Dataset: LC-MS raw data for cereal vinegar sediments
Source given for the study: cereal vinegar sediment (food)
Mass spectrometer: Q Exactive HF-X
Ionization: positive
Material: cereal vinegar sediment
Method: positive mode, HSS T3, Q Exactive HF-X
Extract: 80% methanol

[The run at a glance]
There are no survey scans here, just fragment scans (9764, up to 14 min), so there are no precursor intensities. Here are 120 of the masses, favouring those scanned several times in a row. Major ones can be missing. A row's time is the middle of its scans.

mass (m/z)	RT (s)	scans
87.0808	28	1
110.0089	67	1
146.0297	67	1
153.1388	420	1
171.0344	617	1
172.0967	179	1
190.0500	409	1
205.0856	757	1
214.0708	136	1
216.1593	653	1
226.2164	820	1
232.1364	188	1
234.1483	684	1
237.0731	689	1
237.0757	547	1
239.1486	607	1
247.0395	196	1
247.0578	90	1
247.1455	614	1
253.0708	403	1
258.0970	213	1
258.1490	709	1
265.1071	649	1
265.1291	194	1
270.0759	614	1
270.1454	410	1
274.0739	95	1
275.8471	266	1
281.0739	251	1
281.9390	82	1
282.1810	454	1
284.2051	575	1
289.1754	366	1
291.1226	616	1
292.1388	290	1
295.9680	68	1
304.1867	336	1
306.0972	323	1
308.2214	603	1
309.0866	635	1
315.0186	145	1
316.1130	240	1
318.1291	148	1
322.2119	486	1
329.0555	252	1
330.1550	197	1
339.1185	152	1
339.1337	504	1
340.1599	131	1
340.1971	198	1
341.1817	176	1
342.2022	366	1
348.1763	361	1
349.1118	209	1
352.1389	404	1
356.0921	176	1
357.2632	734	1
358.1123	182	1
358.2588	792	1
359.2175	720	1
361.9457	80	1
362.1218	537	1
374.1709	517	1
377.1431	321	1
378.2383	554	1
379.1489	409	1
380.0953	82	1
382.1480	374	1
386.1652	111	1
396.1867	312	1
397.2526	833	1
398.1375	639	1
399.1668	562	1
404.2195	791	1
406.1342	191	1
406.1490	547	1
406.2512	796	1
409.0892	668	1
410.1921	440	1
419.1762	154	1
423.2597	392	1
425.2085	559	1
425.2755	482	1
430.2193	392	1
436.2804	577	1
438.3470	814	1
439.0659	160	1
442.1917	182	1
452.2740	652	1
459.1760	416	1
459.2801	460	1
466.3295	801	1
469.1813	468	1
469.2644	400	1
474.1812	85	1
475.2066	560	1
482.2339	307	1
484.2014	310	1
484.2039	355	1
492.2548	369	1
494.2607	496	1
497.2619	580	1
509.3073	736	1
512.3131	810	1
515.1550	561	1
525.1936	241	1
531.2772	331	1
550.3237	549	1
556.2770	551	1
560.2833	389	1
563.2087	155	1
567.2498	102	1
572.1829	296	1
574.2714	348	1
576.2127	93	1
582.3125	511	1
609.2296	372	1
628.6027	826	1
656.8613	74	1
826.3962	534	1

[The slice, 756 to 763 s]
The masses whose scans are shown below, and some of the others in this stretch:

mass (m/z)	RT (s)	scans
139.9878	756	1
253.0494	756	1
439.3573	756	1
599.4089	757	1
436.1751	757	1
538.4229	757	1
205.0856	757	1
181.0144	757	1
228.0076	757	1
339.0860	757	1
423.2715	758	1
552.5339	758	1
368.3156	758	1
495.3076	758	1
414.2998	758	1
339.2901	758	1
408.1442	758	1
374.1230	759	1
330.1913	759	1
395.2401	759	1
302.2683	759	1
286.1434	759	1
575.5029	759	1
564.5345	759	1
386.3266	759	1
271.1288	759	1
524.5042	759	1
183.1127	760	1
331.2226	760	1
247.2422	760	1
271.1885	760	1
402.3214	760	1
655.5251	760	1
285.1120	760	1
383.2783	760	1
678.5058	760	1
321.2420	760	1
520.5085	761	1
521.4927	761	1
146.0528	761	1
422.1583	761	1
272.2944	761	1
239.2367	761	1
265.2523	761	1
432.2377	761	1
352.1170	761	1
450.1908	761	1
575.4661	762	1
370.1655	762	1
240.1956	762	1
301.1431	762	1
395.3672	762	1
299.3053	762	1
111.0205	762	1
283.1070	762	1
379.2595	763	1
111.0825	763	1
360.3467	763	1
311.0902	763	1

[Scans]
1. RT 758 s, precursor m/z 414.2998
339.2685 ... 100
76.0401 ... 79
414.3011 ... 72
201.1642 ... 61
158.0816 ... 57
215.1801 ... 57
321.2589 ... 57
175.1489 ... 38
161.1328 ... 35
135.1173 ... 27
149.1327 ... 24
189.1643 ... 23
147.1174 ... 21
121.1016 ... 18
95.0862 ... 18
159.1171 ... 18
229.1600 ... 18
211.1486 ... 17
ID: Composition C26H40NO3+; not identified further. Estimated probability 1.00. Class: Steroids and steroid derivatives.
Peak assignments: 76.0401: C2H6NO2+; 95.0862: C7H11+; 121.1016: C9H13+; 135.1173: C10H15+; 147.1174: C11H15+; 149.1327: C11H17+; 158.0816: C7H12NO3+; 159.1171: C12H15+; 161.1328: C12H17+; 175.1489: C13H19+; 189.1643: C14H21+; 201.1642: C15H21+; 211.1486: C16H19+; 215.1801: C16H23+; 229.1600: C16H21O+; 321.2589: C24H33+ (loss of C2H7NO3); 414.3011: C26H40NO3+ precursor

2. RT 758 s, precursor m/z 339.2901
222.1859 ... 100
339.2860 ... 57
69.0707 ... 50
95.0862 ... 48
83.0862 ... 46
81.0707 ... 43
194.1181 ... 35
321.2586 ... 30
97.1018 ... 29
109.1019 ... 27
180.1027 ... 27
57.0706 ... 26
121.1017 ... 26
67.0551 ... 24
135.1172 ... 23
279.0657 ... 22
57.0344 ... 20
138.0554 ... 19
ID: Fragments with one fitting formula: 138.0554 C7H8NO2+, 135.1172 C10H15+, 121.1017 C9H13+, 109.1019 C8H13+, 97.1018 C7H13+, 95.0862 C7H11+, 83.0862 C6H11+, 81.0707 C6H9+, 69.0707 C5H9+, 67.0551 C5H7+, 57.0706 C4H9+.

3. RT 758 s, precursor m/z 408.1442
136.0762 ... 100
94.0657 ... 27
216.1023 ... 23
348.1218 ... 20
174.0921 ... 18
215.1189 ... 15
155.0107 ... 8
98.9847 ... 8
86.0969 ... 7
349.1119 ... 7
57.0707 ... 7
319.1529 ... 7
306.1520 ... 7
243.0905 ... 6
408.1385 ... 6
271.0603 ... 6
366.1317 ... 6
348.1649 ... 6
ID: Fragments with one fitting formula: 136.0762 C8H10NO+, 94.0657 C6H8N+, 86.0969 C5H12N+, 57.0707 C4H9+.

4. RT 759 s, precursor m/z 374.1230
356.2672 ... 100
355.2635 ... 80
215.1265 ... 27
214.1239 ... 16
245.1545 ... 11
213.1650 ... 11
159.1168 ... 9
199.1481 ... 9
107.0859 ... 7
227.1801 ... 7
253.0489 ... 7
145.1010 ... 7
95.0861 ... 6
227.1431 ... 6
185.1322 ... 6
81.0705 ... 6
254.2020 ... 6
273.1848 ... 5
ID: Fragments with one fitting formula: 107.0859 C8H11+, 95.0861 C7H11+, 81.0705 C6H9+.

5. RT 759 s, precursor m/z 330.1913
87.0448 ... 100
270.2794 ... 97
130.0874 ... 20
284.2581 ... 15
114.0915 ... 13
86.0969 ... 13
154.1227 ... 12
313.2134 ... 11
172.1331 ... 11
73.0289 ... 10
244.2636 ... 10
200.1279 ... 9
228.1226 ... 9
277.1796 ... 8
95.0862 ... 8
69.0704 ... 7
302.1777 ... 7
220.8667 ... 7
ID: Tentative composition C16H28NO6+. Estimated probability 0.89.
Peak assignments: 69.0704: C5H9+; 73.0289: C3H5O2+; 86.0969: C5H12N+; 87.0448: C4H7O2+; 95.0862: C7H11+; 114.0915: C6H12NO+; 130.0874: C6H12NO2+; 154.1227: C9H16NO+; 172.1331: C9H18NO2+

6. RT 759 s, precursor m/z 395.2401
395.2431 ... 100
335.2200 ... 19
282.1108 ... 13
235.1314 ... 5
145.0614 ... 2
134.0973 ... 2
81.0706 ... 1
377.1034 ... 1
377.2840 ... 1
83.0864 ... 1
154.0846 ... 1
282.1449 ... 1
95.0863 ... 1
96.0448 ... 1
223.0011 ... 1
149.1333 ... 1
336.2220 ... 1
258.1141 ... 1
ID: Tentative composition C20H36NaO6+. Estimated probability 0.89.
Peak assignments: 81.0706: C6H9+; 83.0864: C6H11+; 95.0863: C7H11+; 149.1333: C11H17+; 235.1314: C12H20NaO3+; 335.2200: C18H32NaO4+ (loss of C2H4O2); 395.2431: C20H36NaO6+ precursor

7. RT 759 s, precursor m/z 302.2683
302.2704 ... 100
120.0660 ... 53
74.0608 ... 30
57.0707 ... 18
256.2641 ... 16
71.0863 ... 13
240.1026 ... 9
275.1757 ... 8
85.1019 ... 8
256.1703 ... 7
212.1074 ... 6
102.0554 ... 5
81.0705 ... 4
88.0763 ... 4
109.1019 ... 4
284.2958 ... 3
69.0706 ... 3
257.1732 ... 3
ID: Likely CCCCCCCCCCCCCNC(C(=O)O)C(C)O or a close isomer (C17H35NO3, [M+H]+). Estimated probability 0.74.
Peak assignments: 57.0707: C4H9+; 69.0706: C5H9+; 71.0863: C5H11+; 74.0608: C3H8NO+; 81.0705: C6H9+; 85.1019: C6H13+; 88.0763: C4H10NO+; 102.0554: C4H8NO2+; 109.1019: C8H13+; 120.0660: C4H10NO3+; 256.2641: C16H34NO+ (loss of CH2O2); 302.2704: C17H36NO3+ precursor
Possible structures for C17H35NO3 [M+H]+ (probability): CCCCCCCCCCCCCNC(C(=O)O)C(C)O (16%); something else (84%)

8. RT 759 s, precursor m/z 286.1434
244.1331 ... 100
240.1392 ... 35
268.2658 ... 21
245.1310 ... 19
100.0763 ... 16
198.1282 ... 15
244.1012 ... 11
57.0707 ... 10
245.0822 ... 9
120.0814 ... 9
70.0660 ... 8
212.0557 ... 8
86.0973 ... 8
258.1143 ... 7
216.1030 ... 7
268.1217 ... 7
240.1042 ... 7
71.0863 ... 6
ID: C17H20NO3+; most likely C17H19NO3 as [M+H]+. No structure assigned.

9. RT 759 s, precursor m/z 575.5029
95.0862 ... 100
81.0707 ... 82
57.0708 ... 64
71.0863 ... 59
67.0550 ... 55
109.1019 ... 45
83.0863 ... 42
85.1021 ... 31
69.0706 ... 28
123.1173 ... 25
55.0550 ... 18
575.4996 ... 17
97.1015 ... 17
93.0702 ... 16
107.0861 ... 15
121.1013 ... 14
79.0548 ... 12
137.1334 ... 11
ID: C37H67O4+; most likely C37H68O5 as [M+H-H2O]+. No structure assigned. Estimated probability 0.95. Class: Glycerolipids.
Peak assignments: 55.0550: C4H7+; 57.0708: C4H9+; 67.0550: C5H7+; 69.0706: C5H9+; 71.0863: C5H11+; 79.0548: C6H7+; 81.0707: C6H9+; 83.0863: C6H11+; 85.1021: C6H13+; 93.0702: C7H9+; 95.0862: C7H11+; 97.1015: C7H13+; 107.0861: C8H11+; 109.1019: C8H13+; 121.1013: C9H13+; 123.1173: C9H15+; 137.1334: C10H17+; 575.4996: C37H67O4+ precursor

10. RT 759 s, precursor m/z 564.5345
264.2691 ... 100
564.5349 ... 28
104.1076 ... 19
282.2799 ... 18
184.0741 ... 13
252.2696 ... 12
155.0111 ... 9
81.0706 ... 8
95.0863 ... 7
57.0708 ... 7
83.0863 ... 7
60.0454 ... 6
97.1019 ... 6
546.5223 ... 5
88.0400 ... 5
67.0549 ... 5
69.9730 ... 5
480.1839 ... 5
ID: [M+H]+ of Cer 18:1;O2/18:1, C36H69NO3 (rule-based lipid annotation).
Peak assignments: 57.0708: C4H9+; 60.0454: C2H6NO+; 67.0549: C5H7+; 81.0706: C6H9+; 83.0863: C6H11+; 88.0400: C3H6NO2+; 95.0863: C7H11+; 97.1019: C7H13+; 252.2696: C17H34N+; 264.2691: C18H34N+; 282.2799: C18H36NO+; 564.5349: C36H70NO3+ precursor

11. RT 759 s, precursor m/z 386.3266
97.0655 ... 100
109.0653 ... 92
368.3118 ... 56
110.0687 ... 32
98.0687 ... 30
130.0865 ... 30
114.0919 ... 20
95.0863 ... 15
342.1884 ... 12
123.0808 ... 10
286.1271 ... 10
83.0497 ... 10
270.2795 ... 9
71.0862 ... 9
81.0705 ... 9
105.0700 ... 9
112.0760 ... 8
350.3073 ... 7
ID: Composition C22H44NO4+; not identified further. Estimated probability 0.98.
Peak assignments: 71.0862: C5H11+; 81.0705: C6H9+; 83.0497: C5H7O+; 95.0863: C7H11+; 97.0655: C6H9O+; 105.0700: C8H9+; 109.0653: C7H9O+; 114.0919: C6H12NO+; 123.0808: C8H11O+; 130.0865: C6H12NO2+; 270.2795: C17H36NO+; 350.3073: C22H40NO2+ (loss of 2 H2O)

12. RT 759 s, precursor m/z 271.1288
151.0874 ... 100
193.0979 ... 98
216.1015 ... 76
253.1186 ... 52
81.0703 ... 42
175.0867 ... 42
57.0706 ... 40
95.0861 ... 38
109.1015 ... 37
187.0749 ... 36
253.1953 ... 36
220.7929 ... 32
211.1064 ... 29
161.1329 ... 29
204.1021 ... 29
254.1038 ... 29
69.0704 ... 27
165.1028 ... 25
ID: Tentative composition C12H19N2O5+. Estimated probability 0.77.
Peak assignments: 57.0706: C4H9+; 69.0704: C5H9+; 81.0703: C6H9+; 95.0861: C7H11+; 109.1015: C8H13+; 151.0874: C8H11N2O+; 165.1028: C9H13N2O+; 175.0867: C10H11N2O+; 193.0979: C10H13N2O2+ (loss of C2H6O3); 253.1186: C12H17N2O4+ (loss of H2O); 254.1038: C12H16NO5+ (loss of NH3)

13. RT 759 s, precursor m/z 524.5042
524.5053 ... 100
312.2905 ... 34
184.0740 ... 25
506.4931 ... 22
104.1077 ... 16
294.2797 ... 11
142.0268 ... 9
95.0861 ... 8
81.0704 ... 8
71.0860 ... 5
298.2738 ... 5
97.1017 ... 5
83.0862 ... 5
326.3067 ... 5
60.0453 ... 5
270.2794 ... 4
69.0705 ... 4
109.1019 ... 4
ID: Fragments with one fitting formula: 109.1019 C8H13+, 104.1077 C5H14NO+, 97.1017 C7H13+, 95.0861 C7H11+, 83.0862 C6H11+, 81.0704 C6H9+, 71.0860 C5H11+, 69.0705 C5H9+.

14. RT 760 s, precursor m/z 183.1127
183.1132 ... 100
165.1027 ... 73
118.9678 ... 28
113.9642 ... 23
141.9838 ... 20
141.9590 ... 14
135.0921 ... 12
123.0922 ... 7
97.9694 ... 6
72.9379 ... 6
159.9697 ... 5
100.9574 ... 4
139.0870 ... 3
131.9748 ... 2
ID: Tentative composition C9H15N2O2+. Estimated probability 0.71.
Peak assignments: 123.0922: C7H11N2+ (loss of C2H4O2); 135.0921: C8H11N2+ (loss of CH4O2); 139.0870: C7H11N2O+ (loss of C2H4O); 165.1027: C9H13N2O+ (loss of H2O); 183.1132: C9H15N2O2+ precursor

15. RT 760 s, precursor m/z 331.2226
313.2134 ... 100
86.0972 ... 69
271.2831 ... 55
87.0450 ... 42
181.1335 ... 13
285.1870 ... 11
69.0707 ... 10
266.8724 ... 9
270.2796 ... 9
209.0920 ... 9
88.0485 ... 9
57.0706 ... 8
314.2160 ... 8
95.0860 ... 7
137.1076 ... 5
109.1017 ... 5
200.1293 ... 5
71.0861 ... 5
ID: Tentative composition C16H31N2O5+. The call may need more than this one scan. Estimated probability 0.56.
Peak assignments: 57.0706: C4H9+; 69.0707: C5H9+; 71.0861: C5H11+; 86.0972: C5H12N+; 87.0450: C4H7O2+; 95.0860: C7H11+; 109.1017: C8H13+; 137.1076: C8H13N2+; 181.1335: C10H17N2O+; 200.1293: C10H18NO3+; 313.2134: C16H29N2O4+ (loss of H2O)
Possible structures for C16H30N2O5 [M+H]+ (probability): CCCCCCCCCC(O)CC(=O)NCC(=O)NCC(=O)O (in silico) (11%); something else (89%)

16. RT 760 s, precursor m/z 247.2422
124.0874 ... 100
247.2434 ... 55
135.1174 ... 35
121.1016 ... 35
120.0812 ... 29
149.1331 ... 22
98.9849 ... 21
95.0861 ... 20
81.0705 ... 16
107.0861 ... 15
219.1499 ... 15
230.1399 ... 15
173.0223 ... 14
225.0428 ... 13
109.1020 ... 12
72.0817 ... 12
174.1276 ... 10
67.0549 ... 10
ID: Fragments with one fitting formula: 149.1331 C11H17+, 135.1174 C10H15+, 121.1016 C9H13+, 109.1020 C8H13+, 107.0861 C8H11+, 95.0861 C7H11+, 81.0705 C6H9+, 67.0549 C5H7+.

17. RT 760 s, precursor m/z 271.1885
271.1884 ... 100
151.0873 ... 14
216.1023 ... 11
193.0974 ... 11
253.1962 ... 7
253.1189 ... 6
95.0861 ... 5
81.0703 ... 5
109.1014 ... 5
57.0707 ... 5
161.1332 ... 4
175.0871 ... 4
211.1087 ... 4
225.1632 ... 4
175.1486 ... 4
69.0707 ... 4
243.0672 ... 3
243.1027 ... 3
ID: Fragments with one fitting formula: 69.0707 C5H9+, 57.0707 C4H9+.

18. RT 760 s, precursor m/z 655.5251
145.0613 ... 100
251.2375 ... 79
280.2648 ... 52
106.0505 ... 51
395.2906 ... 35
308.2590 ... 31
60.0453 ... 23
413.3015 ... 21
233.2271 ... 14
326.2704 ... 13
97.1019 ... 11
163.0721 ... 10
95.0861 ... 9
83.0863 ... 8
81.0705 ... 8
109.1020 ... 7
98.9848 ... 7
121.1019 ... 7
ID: C37H71N2O7+; most likely C37H70N2O7 as [M+H]+. No structure assigned. Estimated probability 0.98.
Peak assignments: 60.0453: C2H6NO+; 81.0705: C6H9+; 83.0863: C6H11+; 95.0861: C7H11+; 97.1019: C7H13+; 106.0505: C3H8NO3+; 109.1020: C8H13+; 121.1019: C9H13+; 145.0613: C5H9N2O3+; 163.0721: C5H11N2O4+; 233.2271: C17H29+; 251.2375: C17H31O+; 280.2648: C18H34NO+; 308.2590: C19H34NO2+; 326.2704: C19H36NO3+; 413.3015: C22H41N2O5+

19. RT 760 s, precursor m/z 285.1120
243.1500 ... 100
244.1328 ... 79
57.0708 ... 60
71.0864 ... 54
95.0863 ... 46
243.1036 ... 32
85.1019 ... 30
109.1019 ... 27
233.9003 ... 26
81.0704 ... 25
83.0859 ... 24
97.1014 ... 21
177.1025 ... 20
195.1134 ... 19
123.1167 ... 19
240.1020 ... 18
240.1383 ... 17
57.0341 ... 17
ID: Mass differences fit C2H2O to 243.1036. Fragments with one fitting formula: 109.1019 C8H13+, 97.1014 C7H13+, 95.0863 C7H11+, 85.1019 C6H13+, 83.0859 C6H11+, 81.0704 C6H9+, 71.0864 C5H11+, 57.0341 C3H5O+.

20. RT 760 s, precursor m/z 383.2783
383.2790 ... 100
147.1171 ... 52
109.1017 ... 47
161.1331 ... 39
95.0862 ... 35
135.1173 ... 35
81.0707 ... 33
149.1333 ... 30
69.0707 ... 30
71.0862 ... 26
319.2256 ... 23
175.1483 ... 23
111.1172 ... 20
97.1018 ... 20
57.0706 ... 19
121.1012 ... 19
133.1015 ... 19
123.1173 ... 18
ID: Tentative composition C22H39O5+. Estimated probability 0.78.
Peak assignments: 57.0706: C4H9+; 69.0707: C5H9+; 71.0862: C5H11+; 81.0707: C6H9+; 95.0862: C7H11+; 97.1018: C7H13+; 109.1017: C8H13+; 111.1172: C8H15+; 121.1012: C9H13+; 123.1173: C9H15+; 133.1015: C10H13+; 135.1173: C10H15+; 147.1171: C11H15+; 149.1333: C11H17+; 161.1331: C12H17+; 175.1483: C13H19+; 383.2790: C22H39O5+ precursor

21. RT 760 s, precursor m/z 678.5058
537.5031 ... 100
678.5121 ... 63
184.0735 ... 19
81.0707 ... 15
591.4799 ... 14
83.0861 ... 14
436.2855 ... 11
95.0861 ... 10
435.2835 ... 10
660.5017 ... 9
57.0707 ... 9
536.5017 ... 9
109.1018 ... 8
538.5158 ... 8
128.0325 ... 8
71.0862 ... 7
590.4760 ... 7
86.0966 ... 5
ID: Fragments with one fitting formula: 109.1018 C8H13+, 95.0861 C7H11+, 86.0966 C5H12N+, 83.0861 C6H11+, 81.0707 C6H9+, 71.0862 C5H11+, 57.0707 C4H9+.

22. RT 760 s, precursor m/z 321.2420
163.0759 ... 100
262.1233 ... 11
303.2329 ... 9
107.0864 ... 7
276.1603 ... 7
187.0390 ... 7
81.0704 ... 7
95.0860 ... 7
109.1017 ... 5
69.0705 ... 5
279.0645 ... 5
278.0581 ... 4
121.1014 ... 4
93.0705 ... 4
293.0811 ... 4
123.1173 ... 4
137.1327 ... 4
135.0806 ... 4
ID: Composition C20H33O3+; not identified further. Estimated probability 1.00.
Peak assignments: 69.0705: C5H9+; 81.0704: C6H9+; 93.0705: C7H9+; 95.0860: C7H11+; 107.0864: C8H11+; 109.1017: C8H13+; 121.1014: C9H13+; 163.0759: C10H11O2+; 303.2329: C20H31O2+ (loss of H2O)

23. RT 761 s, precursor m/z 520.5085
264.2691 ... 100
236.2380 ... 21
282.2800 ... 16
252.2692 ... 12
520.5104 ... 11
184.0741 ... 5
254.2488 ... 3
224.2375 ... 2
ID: Composition C34H66NO2+; not identified further. Estimated probability 1.00. Class: Sphingolipids.
Peak assignments: 236.2380: C16H30N+; 252.2692: C17H34N+; 264.2691: C18H34N+; 282.2800: C18H36NO+; 520.5104: C34H66NO2+ precursor

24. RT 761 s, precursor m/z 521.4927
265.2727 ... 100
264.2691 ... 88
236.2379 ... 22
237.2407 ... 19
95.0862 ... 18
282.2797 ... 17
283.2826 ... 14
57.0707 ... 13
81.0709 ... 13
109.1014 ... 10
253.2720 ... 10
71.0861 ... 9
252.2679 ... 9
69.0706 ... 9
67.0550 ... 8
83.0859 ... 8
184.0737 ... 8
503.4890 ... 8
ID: Fragments with one fitting formula: 109.1014 C8H13+, 95.0862 C7H11+, 83.0859 C6H11+, 71.0861 C5H11+, 69.0706 C5H9+, 67.0550 C5H7+, 57.0707 C4H9+.

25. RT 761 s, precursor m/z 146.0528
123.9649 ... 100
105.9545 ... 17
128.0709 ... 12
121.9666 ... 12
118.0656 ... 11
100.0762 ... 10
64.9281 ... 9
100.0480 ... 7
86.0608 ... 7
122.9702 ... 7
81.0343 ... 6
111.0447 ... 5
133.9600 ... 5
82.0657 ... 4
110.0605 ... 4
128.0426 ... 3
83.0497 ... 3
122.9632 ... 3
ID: Tentative composition C6H9O4+. What was isolated is the M+1 isotope of that ion.

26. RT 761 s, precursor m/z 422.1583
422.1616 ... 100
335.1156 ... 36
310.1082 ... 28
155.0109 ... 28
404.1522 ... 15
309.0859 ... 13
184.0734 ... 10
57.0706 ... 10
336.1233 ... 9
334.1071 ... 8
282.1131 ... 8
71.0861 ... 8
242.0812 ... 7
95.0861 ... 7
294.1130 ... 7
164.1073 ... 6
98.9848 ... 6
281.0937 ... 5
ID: Fragments with one fitting formula: 164.1073 C10H14NO+, 95.0861 C7H11+, 71.0861 C5H11+, 57.0706 C4H9+.

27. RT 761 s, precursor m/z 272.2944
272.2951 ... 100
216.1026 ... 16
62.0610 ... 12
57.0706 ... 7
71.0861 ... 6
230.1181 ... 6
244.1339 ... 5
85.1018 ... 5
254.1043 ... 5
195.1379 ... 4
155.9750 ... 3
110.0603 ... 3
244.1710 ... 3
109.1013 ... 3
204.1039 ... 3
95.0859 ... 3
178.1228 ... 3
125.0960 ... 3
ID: C17H38NO+; most likely C17H37NO as [M+H]+. No structure assigned.

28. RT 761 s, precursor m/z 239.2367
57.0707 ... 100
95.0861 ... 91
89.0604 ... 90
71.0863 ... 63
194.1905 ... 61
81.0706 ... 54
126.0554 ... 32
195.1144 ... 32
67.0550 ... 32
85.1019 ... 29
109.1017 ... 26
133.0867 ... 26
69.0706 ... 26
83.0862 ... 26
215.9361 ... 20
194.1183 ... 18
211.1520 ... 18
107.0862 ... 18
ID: Tentative composition C16H31O+. The call may need more than this one scan. Estimated probability 0.75.
Peak assignments: 57.0707: C4H9+; 67.0550: C5H7+; 69.0706: C5H9+; 71.0863: C5H11+; 81.0706: C6H9+; 83.0862: C6H11+; 85.1019: C6H13+; 95.0861: C7H11+; 107.0862: C8H11+; 109.1017: C8H13+

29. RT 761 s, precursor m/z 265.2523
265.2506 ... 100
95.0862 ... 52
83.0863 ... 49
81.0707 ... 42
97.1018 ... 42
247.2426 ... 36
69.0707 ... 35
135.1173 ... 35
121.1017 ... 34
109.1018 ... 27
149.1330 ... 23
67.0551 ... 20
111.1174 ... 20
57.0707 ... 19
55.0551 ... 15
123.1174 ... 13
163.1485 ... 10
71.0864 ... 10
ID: FA 18:1, C18H34O2, [M+H-H2O]+ (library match).
Peak assignments: 55.0551: C4H7+; 57.0707: C4H9+; 67.0551: C5H7+; 69.0707: C5H9+; 71.0864: C5H11+; 81.0707: C6H9+; 83.0863: C6H11+; 95.0862: C7H11+; 97.1018: C7H13+; 109.1018: C8H13+; 111.1174: C8H15+; 121.1017: C9H13+; 123.1174: C9H15+; 135.1173: C10H15+; 149.1330: C11H17+; 163.1485: C12H19+; 247.2426: C18H31+ (loss of H2O)

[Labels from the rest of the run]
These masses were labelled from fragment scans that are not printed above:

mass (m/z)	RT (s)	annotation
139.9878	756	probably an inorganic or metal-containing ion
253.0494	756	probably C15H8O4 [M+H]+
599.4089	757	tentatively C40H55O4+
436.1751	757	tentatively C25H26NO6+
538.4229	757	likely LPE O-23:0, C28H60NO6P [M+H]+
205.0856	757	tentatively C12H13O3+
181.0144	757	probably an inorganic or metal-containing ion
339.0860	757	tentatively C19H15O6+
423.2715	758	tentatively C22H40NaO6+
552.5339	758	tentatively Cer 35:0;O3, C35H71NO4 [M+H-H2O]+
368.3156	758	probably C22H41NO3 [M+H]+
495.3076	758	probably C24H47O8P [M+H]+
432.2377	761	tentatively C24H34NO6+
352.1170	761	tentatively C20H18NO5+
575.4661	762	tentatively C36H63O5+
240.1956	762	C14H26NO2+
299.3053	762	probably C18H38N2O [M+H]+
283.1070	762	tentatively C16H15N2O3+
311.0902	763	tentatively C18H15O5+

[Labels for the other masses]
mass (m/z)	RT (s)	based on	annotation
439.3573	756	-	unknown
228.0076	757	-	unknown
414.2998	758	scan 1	C26H40NO3+
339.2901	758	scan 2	unknown
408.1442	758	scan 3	unknown
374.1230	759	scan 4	unknown
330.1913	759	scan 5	tentatively C16H28NO6+
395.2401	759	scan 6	tentatively C20H36NaO6+
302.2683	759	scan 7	likely CCCCCCCCCCCCCNC(C(=O)O)C(C)O or an isomer, C17H35NO3 [M+H]+
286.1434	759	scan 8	probably C17H19NO3 [M+H]+
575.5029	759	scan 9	probably C37H68O5 [M+H-H2O]+
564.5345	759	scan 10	Cer 18:1;O2/18:1, C36H69NO3 [M+H]+
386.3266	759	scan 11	C22H44NO4+
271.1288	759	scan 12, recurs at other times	tentatively C12H19N2O5+ (perhaps background, or a peak's tail)
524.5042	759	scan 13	unknown
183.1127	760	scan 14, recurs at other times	tentatively C9H15N2O2+ (perhaps background, or a peak's tail)
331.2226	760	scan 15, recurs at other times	tentatively C16H31N2O5+ (perhaps background, or a peak's tail)
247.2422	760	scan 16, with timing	probably [M+H-2H2O]+ of the molecule that gives 265.2523 (putatively FA 18:1)
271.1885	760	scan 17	unknown
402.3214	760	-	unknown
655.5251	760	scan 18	probably C37H70N2O7 [M+H]+
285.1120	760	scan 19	unknown
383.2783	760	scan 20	tentatively C22H39O5+
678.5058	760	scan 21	unknown
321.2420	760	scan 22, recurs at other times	C20H33O3+ (perhaps background, or a peak's tail)
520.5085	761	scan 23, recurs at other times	C34H66NO2+ (perhaps background, or a peak's tail)
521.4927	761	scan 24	unknown
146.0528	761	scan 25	perhaps an isotope peak of C6H9O4+
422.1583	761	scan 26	unknown
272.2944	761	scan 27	probably C17H37NO [M+H]+
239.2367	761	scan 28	tentatively C16H31O+
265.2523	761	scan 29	putatively FA 18:1, C18H34O2 [M+H-H2O]+
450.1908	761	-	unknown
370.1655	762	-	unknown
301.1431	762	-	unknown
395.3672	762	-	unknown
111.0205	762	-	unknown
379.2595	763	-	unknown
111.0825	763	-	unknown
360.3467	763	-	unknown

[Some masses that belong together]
- At 761 s, 2 masses probably come from one molecule, putatively FA 18:1 (C18H34O2): 265.2523 [M+H-H2O]+ and 247.2422 [M+H-2H2O]+.